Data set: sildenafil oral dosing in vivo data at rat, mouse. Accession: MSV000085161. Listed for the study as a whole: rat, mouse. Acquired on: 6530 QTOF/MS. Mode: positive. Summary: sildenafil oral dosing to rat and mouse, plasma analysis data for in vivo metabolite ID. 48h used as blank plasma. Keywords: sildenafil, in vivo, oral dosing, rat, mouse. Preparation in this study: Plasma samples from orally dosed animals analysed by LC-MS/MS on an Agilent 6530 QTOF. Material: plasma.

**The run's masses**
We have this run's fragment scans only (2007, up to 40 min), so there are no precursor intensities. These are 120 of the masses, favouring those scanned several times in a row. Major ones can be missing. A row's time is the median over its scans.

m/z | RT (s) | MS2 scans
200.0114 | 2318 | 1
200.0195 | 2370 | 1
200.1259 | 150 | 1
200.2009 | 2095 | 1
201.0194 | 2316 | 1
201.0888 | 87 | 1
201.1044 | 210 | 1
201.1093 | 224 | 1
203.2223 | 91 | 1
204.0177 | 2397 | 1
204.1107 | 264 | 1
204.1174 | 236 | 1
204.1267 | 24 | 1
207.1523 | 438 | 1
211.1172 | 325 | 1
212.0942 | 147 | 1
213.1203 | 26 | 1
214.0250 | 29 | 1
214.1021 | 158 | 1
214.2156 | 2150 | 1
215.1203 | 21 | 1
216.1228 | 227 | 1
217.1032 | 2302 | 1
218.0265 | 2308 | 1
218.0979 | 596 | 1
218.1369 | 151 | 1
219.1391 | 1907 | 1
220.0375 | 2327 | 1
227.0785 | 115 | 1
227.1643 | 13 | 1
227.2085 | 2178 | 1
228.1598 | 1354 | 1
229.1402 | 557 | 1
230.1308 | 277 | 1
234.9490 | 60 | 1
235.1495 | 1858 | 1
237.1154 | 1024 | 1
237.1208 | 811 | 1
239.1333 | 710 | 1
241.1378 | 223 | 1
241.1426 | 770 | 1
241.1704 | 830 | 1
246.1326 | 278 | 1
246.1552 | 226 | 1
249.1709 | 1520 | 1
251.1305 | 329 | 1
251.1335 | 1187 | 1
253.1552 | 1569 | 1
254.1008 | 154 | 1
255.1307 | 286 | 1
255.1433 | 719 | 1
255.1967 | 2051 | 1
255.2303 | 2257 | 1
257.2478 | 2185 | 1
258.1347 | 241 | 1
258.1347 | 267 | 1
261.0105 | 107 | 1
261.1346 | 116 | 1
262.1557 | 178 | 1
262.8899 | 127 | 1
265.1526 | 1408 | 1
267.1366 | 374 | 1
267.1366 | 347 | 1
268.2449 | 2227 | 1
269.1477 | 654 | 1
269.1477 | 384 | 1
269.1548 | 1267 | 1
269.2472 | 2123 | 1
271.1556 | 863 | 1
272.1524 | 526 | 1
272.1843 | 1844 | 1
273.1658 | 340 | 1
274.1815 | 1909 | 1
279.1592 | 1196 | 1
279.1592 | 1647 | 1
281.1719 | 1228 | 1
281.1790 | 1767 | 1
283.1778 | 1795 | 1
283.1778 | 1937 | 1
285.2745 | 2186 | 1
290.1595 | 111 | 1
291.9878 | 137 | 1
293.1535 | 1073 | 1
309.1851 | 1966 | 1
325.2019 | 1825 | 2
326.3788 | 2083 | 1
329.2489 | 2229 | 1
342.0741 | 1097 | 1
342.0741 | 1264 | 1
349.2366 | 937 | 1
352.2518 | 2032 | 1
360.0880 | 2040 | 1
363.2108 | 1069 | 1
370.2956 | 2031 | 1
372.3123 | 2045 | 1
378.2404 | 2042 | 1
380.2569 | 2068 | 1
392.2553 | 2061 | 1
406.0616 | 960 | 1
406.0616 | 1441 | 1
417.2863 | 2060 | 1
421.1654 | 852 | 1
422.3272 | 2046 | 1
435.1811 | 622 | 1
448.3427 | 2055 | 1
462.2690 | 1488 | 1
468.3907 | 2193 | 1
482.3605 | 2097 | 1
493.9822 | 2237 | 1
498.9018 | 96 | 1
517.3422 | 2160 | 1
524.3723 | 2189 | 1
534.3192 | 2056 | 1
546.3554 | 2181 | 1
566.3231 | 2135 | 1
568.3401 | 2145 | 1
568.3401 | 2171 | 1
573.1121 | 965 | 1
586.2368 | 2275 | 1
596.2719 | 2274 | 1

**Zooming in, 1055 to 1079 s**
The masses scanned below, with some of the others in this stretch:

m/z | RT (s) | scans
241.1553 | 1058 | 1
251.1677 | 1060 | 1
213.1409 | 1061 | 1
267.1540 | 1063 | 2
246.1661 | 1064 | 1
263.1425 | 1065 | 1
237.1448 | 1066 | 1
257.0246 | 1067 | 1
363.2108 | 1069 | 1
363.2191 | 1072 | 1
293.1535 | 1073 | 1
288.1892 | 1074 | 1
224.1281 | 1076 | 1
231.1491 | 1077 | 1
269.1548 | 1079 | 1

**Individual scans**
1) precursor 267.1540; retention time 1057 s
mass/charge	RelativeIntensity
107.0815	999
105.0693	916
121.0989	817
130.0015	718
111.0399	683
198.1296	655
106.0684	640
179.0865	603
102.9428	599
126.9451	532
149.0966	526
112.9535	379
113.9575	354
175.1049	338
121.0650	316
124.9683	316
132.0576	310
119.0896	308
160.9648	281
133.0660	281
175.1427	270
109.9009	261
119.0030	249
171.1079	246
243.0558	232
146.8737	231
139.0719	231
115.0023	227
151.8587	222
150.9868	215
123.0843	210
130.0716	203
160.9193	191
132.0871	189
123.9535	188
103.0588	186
By mass alone: 149.0966 C10H13O+, 121.0650 C8H9O+, 107.0815 C3H11N2O2+, 105.0693 C8H9+.

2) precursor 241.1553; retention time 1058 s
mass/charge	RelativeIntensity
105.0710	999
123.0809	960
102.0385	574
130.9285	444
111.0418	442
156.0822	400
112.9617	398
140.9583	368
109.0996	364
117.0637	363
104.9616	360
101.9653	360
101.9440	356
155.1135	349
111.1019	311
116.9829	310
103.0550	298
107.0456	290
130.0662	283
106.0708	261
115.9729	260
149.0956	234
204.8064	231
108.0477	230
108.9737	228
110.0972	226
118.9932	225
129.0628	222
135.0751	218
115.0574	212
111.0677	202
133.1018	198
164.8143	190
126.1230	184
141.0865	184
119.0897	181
Best ion formula, uncertain: C12H21N2O3+. This scan alone may not settle the call. Much of the strong signal is not assigned to this ion.

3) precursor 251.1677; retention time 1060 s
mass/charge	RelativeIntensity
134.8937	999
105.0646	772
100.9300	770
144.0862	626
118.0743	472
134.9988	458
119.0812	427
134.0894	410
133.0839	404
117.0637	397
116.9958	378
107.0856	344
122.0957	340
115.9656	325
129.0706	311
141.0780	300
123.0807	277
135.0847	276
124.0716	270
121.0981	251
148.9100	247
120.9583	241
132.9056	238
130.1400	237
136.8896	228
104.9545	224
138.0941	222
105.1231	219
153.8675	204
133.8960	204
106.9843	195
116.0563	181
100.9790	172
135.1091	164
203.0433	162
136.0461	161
No annotation.

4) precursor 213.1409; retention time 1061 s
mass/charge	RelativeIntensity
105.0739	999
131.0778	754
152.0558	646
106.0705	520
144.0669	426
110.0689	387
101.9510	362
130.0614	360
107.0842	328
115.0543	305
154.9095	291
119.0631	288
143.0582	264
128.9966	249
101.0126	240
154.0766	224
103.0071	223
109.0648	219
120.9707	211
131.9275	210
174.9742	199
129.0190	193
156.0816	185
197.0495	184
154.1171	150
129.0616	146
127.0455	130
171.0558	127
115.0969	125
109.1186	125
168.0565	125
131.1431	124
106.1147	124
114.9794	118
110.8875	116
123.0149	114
By mass alone: 156.0816 C11H10N+.

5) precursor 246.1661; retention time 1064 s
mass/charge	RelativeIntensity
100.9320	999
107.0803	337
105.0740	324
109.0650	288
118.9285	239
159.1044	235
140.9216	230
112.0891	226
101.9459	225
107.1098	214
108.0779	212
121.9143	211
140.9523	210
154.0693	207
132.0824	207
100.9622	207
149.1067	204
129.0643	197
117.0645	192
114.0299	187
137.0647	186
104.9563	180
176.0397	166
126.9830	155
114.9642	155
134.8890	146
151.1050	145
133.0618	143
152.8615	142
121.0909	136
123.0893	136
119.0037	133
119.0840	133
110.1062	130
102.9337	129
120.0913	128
Not annotated.

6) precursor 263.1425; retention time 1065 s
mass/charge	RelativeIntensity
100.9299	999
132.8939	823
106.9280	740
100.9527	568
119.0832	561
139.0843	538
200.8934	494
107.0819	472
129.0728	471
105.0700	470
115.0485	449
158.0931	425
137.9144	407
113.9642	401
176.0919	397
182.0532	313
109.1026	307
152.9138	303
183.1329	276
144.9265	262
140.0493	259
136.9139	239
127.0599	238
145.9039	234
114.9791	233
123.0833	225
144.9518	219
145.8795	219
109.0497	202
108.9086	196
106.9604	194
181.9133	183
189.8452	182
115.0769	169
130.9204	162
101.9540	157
By mass alone: 105.0700 C8H9+.

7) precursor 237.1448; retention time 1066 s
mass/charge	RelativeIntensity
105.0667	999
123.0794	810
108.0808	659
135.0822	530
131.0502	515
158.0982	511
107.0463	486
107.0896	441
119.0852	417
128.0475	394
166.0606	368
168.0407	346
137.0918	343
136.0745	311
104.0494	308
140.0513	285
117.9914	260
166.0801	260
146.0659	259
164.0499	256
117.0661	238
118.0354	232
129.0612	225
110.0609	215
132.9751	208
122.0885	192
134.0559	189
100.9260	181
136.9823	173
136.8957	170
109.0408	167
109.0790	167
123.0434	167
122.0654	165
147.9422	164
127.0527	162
By mass alone: 117.0661 C4H9N2O2+.

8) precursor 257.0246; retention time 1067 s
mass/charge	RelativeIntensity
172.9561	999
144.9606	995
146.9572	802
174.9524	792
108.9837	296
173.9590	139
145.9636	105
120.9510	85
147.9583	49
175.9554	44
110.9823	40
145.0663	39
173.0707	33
Reads as inorganic or metal-containing ion.

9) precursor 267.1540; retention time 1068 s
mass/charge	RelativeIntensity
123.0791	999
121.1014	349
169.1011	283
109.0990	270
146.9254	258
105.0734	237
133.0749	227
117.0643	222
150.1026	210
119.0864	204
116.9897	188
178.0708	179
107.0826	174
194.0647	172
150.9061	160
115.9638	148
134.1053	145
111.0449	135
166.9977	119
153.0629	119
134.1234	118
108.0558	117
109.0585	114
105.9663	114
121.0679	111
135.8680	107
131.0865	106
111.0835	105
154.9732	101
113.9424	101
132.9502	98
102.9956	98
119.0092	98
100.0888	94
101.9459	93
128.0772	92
By mass alone: 131.0865 C10H11+, 121.1014 C9H13+, 119.0864 C9H11+.

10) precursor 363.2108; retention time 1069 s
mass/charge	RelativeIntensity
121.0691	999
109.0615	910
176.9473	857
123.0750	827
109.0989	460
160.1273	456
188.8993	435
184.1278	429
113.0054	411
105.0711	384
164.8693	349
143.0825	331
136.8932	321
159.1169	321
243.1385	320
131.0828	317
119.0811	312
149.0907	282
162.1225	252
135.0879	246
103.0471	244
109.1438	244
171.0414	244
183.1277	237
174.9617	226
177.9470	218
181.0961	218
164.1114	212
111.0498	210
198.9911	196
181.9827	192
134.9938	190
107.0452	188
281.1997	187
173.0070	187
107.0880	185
By mass alone: 159.1169 C12H15+, 119.0811 C4H11N2O2+.

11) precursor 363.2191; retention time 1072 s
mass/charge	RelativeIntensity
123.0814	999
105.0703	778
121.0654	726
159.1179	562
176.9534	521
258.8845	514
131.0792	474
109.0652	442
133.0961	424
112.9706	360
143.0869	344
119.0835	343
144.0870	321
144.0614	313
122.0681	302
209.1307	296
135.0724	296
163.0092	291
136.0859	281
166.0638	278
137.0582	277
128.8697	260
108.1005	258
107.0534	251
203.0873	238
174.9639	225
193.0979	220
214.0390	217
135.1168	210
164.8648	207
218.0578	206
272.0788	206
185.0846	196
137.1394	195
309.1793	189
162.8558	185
By mass alone: 135.1168 C10H15+, 121.0654 C8H9O+, 109.0652 C7H9O+, 105.0703 C8H9+.

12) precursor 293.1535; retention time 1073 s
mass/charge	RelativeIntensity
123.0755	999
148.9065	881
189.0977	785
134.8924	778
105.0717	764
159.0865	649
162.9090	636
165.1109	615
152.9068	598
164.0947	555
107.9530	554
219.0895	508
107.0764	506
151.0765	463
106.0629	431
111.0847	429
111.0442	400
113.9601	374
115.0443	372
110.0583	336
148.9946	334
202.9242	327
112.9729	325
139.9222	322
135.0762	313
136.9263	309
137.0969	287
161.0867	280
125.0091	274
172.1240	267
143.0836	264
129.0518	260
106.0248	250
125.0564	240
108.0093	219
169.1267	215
By mass alone: 137.0969 C9H13O+, 111.0442 C6H7O2+.

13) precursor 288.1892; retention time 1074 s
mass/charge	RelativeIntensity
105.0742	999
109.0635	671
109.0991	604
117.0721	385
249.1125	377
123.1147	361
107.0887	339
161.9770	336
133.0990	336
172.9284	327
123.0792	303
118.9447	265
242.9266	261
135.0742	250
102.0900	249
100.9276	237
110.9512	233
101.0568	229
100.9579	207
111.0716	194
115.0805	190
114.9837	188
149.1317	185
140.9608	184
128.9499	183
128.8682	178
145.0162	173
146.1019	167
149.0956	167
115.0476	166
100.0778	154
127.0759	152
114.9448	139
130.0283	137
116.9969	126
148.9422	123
Unassigned.

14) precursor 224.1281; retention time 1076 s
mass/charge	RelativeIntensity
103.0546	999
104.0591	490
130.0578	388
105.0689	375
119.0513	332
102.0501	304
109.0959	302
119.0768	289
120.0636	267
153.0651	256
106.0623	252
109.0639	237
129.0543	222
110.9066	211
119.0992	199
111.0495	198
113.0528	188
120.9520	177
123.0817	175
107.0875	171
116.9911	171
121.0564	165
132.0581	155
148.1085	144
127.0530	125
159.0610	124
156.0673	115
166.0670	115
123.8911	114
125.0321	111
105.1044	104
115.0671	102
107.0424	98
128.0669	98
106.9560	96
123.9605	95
Best ion formula, uncertain: C12H18NO3+. Much of the strong signal is not assigned to this ion.

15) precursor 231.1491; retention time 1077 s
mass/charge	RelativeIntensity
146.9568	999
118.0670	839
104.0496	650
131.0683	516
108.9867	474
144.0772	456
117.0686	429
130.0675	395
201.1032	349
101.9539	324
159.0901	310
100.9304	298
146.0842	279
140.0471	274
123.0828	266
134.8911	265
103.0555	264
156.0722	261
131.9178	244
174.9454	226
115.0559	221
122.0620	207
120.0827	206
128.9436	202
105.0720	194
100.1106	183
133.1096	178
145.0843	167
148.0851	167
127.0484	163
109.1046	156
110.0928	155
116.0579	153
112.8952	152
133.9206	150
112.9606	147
Best ion formula, uncertain: C14H19N2O+. Much of the strong signal is not assigned to this ion.

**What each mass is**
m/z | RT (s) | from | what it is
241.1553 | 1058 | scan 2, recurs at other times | tentatively C12H21N2O3+ (the spectrum may be mixed) (perhaps background, or a peak's tail)
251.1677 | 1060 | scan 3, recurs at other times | unknown (perhaps background, or a peak's tail)
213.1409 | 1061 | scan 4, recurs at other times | unknown (perhaps background, or a peak's tail)
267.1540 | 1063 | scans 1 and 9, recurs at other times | unknown (perhaps background, or a peak's tail)
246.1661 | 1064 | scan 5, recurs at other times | unknown (perhaps background, or a peak's tail)
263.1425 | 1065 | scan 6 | unknown
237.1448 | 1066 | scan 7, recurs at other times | unknown (perhaps background, or a peak's tail)
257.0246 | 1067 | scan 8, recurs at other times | probably an inorganic or metal-containing ion (perhaps background, or a peak's tail)
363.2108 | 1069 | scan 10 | unknown
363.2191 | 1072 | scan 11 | unknown
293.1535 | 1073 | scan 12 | unknown
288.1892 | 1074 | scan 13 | unknown
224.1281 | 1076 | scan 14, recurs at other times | tentatively C12H18NO3+ (the spectrum may be mixed) (perhaps background, or a peak's tail)
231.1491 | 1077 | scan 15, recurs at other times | tentatively C14H19N2O+ (the spectrum may be mixed) (perhaps background, or a peak's tail)
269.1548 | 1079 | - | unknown